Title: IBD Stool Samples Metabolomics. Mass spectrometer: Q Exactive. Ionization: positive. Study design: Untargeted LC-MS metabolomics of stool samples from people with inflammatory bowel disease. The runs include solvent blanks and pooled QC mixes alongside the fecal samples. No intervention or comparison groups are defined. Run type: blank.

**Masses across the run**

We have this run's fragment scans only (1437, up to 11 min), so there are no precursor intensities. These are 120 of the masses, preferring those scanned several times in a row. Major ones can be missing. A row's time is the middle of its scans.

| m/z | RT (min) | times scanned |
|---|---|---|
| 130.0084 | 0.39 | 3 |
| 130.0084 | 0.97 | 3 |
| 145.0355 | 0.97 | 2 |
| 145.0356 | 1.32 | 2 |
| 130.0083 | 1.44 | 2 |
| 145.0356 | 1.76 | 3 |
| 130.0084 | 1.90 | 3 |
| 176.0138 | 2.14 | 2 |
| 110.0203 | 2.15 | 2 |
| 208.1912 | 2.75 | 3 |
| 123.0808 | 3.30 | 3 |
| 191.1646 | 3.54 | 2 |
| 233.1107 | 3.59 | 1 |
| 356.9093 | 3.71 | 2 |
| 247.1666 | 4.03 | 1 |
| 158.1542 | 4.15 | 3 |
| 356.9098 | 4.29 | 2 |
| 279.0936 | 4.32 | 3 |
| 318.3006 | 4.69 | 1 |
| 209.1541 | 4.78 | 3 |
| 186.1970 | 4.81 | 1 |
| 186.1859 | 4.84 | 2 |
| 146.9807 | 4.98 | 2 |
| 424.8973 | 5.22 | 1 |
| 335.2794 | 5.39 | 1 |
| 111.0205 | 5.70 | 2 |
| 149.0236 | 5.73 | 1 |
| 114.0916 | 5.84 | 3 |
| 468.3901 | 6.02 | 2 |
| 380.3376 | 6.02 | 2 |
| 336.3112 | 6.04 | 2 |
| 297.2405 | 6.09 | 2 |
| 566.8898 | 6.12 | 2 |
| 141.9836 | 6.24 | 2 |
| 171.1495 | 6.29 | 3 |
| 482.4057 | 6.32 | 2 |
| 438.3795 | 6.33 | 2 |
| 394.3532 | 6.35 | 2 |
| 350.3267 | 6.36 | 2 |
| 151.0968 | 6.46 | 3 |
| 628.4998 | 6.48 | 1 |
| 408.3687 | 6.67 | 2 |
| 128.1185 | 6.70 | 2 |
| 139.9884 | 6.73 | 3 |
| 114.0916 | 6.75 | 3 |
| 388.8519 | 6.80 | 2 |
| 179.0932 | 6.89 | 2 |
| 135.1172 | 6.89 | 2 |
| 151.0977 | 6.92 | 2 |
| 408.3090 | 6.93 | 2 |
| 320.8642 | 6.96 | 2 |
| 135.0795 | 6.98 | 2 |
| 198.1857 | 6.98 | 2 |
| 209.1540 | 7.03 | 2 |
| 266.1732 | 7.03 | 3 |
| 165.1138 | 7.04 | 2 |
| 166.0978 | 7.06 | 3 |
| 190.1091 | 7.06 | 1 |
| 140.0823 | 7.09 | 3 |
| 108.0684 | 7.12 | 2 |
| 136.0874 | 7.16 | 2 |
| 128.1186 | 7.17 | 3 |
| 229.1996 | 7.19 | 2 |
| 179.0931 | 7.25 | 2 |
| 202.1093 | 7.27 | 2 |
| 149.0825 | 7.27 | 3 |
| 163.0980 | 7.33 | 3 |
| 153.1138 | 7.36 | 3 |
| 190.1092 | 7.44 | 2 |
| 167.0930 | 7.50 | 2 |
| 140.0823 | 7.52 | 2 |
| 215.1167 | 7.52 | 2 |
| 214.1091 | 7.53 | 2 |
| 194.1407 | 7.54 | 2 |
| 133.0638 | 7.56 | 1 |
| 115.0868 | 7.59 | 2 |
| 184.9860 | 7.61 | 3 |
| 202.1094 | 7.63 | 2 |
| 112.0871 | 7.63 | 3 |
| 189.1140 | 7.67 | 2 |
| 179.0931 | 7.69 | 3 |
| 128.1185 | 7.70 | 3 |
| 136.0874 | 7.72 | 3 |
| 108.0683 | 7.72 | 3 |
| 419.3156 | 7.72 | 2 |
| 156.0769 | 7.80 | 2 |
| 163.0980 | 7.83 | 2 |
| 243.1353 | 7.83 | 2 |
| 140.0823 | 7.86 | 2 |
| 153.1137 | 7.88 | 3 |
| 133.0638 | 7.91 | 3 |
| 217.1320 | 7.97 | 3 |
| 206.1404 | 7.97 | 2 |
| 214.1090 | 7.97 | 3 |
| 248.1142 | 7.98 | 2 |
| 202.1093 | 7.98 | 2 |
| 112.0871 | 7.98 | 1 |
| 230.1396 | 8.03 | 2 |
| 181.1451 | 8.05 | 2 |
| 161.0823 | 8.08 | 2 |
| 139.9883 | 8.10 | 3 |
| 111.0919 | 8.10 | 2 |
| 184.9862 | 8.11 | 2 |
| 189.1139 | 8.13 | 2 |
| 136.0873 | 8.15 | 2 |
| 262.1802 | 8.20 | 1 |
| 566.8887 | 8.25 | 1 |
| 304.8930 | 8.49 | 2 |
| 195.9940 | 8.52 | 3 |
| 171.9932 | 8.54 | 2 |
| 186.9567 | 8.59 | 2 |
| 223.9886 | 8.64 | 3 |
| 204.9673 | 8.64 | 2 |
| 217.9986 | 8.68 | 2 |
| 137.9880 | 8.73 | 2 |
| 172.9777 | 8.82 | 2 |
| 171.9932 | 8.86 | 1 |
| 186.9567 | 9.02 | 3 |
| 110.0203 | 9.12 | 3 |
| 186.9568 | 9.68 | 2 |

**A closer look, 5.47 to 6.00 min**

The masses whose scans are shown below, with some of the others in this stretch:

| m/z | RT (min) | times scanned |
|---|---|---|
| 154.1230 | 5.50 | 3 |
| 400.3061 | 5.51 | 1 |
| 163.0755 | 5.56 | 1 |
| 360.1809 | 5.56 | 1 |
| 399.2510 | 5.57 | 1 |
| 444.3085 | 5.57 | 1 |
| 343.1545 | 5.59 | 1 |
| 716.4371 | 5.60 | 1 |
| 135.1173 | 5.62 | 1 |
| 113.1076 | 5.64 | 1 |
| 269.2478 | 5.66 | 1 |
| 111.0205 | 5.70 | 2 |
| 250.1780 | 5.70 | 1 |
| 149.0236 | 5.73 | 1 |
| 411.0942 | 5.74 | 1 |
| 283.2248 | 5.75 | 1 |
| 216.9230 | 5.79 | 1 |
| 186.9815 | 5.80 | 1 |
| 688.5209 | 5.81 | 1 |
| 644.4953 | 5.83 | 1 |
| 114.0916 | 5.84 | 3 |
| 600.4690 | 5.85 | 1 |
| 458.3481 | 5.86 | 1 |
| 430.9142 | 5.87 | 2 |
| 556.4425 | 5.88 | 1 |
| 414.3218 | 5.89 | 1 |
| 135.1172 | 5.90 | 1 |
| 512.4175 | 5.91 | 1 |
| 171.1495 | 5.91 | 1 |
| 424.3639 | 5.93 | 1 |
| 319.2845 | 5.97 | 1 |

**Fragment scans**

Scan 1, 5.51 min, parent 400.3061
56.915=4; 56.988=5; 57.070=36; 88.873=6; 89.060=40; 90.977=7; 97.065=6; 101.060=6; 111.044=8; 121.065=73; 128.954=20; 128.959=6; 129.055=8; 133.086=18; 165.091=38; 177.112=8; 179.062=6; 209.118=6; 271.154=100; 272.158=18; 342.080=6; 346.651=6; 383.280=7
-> Likely Triton X-45(n=4), CC(C)(C)CC(C)(C)c1ccc(OCCOCCOCCOCCO)cc1 (C22H38O5, [M+NH4]+). Likely class: Benzene and substituted derivatives.
Ranked candidates for C22H38O5 [M+NH4]+:
  Triton X-45(n=4), CC(C)(C)CC(C)(C)c1ccc(OCCOCCOCCOCCO)cc1 0.76
  something else 0.24
Peaks:
  57.070 C4H9+ (piece *C(C)(C)C)
  97.065 C6H9O+
  101.060 C5H9O2+
  111.044 C6H7O2+
  121.065 C8H9O+
  129.055 C6H9O3+
  165.091 C10H13O2+
  209.118 C12H17O3+
  271.154 C14H23O5+ (piece *c1ccc(OCCOCCOCCOCCO)cc1)
  383.280 C22H39O5+ loss of NH3

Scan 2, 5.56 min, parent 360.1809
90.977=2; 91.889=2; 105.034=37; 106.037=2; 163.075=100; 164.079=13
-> Tentatively Di(propylene glycol) dibenzoate, CC(COCC(C)OC(=O)c1ccccc1)OC(=O)c1ccccc1 (C20H22O5, [M+NH4]+). Likely class: Benzene and substituted derivatives.
Ranked candidates for C20H22O5 [M+NH4]+:
  Di(propylene glycol) dibenzoate, CC(COCC(C)OC(=O)c1ccccc1)OC(=O)c1ccccc1 0.63
  2-(2-benzoyloxypropoxy)propyl benzoate, CC(COC(=O)c1ccccc1)OCC(C)OC(=O)c1ccccc1 0.14
  2-(1-benzoyloxypropan-2-yloxy)propyl benzoate, CC(COC(=O)c1ccccc1)OC(C)COC(=O)c1ccccc1 0.06
  3-(3-benzoyloxypropoxy)propyl benzoate, O=C(OCCCOCCCOC(=O)c1ccccc1)c1ccccc1 0.04
  something else 0.13
Peaks:
  105.034 C7H5O+
  163.075 C10H11O2+

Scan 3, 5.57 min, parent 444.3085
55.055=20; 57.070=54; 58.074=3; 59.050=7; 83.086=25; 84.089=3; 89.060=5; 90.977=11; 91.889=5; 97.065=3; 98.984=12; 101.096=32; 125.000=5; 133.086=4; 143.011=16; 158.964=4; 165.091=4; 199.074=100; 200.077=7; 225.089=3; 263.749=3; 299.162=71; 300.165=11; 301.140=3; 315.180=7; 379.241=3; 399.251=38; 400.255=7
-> C20H47NO7P+; most likely C20H43O7P as [M+NH4]+. No structure assigned.
Peaks:
  55.055 C4H7+
  57.070 C4H9+
  59.050 C3H7O+
  83.086 C6H11+
  89.060 C4H9O2+
  98.984 H4O4P+
  101.096 C6H13O+
  125.000 C2H6O4P+
  143.011 C2H8O5P+
  199.074 C6H16O5P+
  299.162 C12H28O6P+
  399.251 C18H40O7P+ loss of C2H7N

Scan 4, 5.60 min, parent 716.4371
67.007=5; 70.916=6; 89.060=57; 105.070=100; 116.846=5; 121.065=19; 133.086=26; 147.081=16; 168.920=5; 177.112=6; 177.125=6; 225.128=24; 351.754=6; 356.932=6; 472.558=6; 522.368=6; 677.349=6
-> Best ion formula, uncertain: C40H62NO10+.
Peaks:
  105.070 C8H9+
  121.065 C8H9O+
  147.081 C10H11O+
  225.128 C16H17O+

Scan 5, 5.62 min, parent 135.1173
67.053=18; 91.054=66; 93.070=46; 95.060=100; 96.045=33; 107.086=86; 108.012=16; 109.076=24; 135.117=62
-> Tentatively Carveol, C=C(C)C1CC=C(C)C(O)C1 (C10H16O, [M+H-H2O]+).
Ranked candidates for C10H16O [M+H-H2O]+:
  Carveol, C=C(C)C1CC=C(C)C(O)C1 0.52
  Perillyl alcohol, C=C(C)C1CC=C(CO)CC1 0.05
  something else 0.43
Peaks:
  91.054 C7H7+ loss of C3H8
  93.070 C7H9+ loss of C3H6
  107.086 C8H11+ loss of C2H4
  135.117 precursor

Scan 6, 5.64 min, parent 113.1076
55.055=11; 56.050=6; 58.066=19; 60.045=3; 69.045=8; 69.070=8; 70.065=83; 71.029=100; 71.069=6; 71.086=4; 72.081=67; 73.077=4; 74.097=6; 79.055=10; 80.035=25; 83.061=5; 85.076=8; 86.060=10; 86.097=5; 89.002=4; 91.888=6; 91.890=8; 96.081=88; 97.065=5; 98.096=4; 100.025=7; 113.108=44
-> The ion is C6H13N2+.
Peaks:
  55.055 C4H7+ loss of C2H6N2
  56.050 C3H6N+ loss of C3H7N
  58.066 C3H8N+ loss of C3H5N
  69.045 C3H5N2+ loss of C3H8
  69.070 C5H9+ loss of CH4N2
  70.065 C4H8N+ loss of C2H5N
  72.081 C4H10N+ loss of C2H3N
  74.097 C4H12N+ loss of C2HN
  83.061 C4H7N2+ loss of C2H6
  85.076 C4H9N2+ loss of C2H4
  86.097 C5H12N+ loss of HCN
  96.081 C6H10N+ loss of NH3
  113.108 precursor

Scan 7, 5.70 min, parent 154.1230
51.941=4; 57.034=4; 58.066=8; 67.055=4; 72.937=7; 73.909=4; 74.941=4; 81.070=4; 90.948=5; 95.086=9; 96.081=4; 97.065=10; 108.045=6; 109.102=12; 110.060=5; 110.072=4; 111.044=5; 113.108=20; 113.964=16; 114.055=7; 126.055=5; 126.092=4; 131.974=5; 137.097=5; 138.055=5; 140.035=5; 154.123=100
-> Best ion formula, uncertain: C9H16NO+.

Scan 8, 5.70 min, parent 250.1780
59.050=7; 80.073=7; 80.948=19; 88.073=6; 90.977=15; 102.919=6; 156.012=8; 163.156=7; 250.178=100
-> The ion is C13H25NNaO2+. This ion alone may not settle the call.

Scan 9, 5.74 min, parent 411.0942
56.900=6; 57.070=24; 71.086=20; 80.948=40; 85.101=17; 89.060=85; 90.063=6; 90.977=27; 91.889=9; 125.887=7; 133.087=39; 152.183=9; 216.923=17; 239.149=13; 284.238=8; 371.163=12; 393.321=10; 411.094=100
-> Low-mass fragments fit 133.087 C6H13O3+, 89.060 C4H9O2+, 85.101 C6H13+, 71.086 C5H11+, 57.070 C4H9+. Commonly read as 133.087 (polyethylene glycol unit), 89.060 (polyethylene glycol unit), though other structures fit.

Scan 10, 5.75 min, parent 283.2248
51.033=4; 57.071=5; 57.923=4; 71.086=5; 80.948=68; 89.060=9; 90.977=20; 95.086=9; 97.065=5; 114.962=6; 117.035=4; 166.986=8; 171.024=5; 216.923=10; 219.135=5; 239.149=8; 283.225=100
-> Likely inorganic or metal-containing ion.

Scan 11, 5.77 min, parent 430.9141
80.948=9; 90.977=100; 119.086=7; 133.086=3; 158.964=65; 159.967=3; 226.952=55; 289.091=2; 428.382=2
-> Likely salt cluster ion.

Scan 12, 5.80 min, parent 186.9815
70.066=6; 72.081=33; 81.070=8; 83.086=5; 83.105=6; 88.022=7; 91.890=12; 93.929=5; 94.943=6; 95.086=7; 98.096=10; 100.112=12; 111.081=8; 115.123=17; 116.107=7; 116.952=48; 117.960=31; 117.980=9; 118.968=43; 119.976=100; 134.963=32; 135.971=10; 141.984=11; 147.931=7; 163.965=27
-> Likely inorganic or metal-containing ion. A better scan would help confirm this.

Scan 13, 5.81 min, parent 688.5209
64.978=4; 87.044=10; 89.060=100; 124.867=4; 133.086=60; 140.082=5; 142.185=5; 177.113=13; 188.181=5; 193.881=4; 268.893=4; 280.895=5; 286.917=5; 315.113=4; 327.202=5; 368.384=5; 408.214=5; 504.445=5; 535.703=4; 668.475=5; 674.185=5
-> Low-mass fragments fit 133.086 C6H13O3+, 89.060 C4H9O2+, 87.044 C4H7O2+. Commonly read as 133.086 (polyethylene glycol unit), 89.060 (polyethylene glycol unit), though other structures fit.

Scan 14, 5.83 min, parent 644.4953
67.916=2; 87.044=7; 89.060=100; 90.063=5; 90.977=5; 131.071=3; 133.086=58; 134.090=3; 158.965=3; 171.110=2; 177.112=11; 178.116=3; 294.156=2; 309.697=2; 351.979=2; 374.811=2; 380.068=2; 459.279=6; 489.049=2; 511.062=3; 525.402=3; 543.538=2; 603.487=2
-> C32H70NO11+; most likely C32H66O11 as [M+NH4]+. No structure assigned.
Ranked candidates for C32H66O11 [M+NH4]+:
  CCCCCCCCCCCCOCCOCCOCCOCCOCCOCCOCCOCCOCCOCCO 0.37
  CC(C)CC(C)CC(CC(C)C)OCCOCCOCCOCCOCCOCCOCCOCCOCCOCCO 0.06
  CCCCCCCCCCC(C)OCCOCCOCCOCCOCCOCCOCCOCCOCCOCCO (in silico) 0.04
  something else 0.53
Peaks:
  87.044 C4H7O2+
  89.060 C4H9O2+
  133.086 C6H13O3+
  177.112 C8H17O4+

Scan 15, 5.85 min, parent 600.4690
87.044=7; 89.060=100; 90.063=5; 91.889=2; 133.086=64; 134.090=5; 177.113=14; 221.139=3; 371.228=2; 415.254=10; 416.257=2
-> Likely Polidocanol, CCCCCCCCCCCCOCCOCCOCCOCCOCCOCCOCCOCCOCCO or a close isomer (C30H62O10, [M+NH4]+). Likely class: Organooxygen compounds.
Peaks:
  87.044 C4H7O2+
  89.060 C4H9O2+
  133.086 C6H13O3+
  177.113 C8H17O4+
  415.254 C18H39O10+

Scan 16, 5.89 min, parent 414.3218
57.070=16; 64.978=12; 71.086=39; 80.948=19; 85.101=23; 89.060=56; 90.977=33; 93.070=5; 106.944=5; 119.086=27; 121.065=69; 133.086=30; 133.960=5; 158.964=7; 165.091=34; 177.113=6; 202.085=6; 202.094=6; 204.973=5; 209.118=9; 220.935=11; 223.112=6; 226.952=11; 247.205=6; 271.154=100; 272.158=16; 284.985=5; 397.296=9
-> [M+NH4]+ of C23H40O5; a weak lead is nonoxynol 4, CCCCCCCCCc1ccc(OCCOCCOCCOCCO)cc1 or something close to it.
Peaks:
  57.070 C4H9+
  71.086 C5H11+
  85.101 C6H13+
  93.070 C7H9+
  119.086 C9H11+
  121.065 C8H9O+
  165.091 C10H13O2+
  209.118 C12H17O3+
  271.154 C14H23O5+
  397.296 C23H41O5+ loss of NH3

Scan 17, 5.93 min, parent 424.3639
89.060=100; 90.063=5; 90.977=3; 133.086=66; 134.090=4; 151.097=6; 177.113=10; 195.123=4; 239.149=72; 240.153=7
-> Likely Laureth-5, CCCCCCCCCCCCOCCOCCOCCOCCOCCO or a close isomer (C22H46O6, [M+NH4]+).
Ranked candidates for C22H46O6 [M+NH4]+:
  Laureth-5, CCCCCCCCCCCCOCCOCCOCCOCCOCCO 0.49
  CCCCCCCCCCC(C)OCCOCCOCCOCCOCCO 0.17
  CCCCCCCCCC(CC)OCCOCCOCCOCCOCCO 0.09
  CCCCCCCC(CCCC)OCCOCCOCCOCCOCCO 0.04
  something else 0.21
Peaks:
  151.097 C6H15O4+
  195.123 C8H19O5+
  239.149 C10H23O6+

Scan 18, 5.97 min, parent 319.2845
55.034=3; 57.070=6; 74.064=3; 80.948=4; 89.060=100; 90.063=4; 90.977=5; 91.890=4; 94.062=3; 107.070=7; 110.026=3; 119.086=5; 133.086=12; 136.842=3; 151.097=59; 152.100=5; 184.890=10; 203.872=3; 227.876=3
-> Likely Triethylene Glycol Monododecyl Ether, CCCCCCCCCCCCOCCOCCOCCO or a close isomer (C18H38O4, [M+H]+). Likely class: Organooxygen compounds.
Peaks:
  57.070 C4H9+
  107.070 C4H11O3+
  119.086 C9H11+
  151.097 C6H15O4+

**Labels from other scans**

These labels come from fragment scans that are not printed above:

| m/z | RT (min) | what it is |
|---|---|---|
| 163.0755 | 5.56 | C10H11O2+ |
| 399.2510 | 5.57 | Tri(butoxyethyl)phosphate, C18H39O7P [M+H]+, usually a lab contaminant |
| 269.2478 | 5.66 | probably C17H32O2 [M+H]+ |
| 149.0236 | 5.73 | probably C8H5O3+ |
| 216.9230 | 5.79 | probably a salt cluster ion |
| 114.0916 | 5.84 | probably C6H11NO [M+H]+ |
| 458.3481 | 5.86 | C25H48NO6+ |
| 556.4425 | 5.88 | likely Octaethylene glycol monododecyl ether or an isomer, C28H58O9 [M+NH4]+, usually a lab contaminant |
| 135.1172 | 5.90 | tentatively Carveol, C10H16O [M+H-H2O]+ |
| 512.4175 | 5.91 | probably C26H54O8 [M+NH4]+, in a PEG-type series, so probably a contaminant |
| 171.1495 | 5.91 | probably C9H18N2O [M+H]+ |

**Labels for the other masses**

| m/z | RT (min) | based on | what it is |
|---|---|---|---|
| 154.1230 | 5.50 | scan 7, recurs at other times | tentatively C9H16NO+ (perhaps background, or a peak's tail) |
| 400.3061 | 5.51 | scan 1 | likely Triton X-45(n=4), C22H38O5 [M+NH4]+, usually a lab contaminant |
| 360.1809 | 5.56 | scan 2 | tentatively Di(propylene glycol) dibenzoate, C20H22O5 [M+NH4]+, usually a lab contaminant |
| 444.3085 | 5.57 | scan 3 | probably C20H43O7P [M+NH4]+ |
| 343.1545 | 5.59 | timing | probably [M+H]+ of the molecule that gives 360.1809 (tentatively Di(propylene glycol) dibenzoate), usually a lab contaminant |
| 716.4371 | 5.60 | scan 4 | tentatively C40H62NO10+ |
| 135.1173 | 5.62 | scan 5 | tentatively Carveol, C10H16O [M+H-H2O]+ |
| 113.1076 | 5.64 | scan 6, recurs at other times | C6H13N2+ (perhaps background, or a peak's tail) |
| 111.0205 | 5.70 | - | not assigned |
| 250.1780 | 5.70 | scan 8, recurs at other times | probably C13H25NNaO2+ (perhaps background, or a peak's tail) |
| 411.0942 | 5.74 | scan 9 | not assigned |
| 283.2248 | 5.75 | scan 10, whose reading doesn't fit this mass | not assigned |
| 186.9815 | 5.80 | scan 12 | probably an inorganic or metal-containing ion |
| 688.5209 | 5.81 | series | probably a PEG-type polymer or detergent, one of a series 44.026 Da apart in neutral mass |
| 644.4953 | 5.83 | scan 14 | probably C32H66O11 [M+NH4]+, in a PEG-type series, so probably a contaminant |
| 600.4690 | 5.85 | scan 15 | likely Polidocanol or an isomer, C30H62O10 [M+NH4]+, usually a lab contaminant |
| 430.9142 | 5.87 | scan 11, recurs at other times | probably a salt cluster ion (perhaps background, or a peak's tail) |
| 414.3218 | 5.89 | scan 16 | tentatively nonoxynol 4 or an isomer, C23H40O5 [M+NH4]+, usually a lab contaminant |
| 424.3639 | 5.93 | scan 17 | likely Laureth-5 or an isomer, C22H46O6 [M+NH4]+, usually a lab contaminant |
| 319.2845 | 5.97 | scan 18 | likely Triethylene Glycol Monododecyl Ether or an isomer, C18H38O4 [M+H]+, usually a lab contaminant |

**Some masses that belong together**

- At 5.56 min, 2 masses probably come from one molecule, tentatively Di(propylene glycol) dibenzoate (C20H22O5), usually a lab contaminant: 360.1809 [M+NH4]+ and 343.1545 [M+H]+.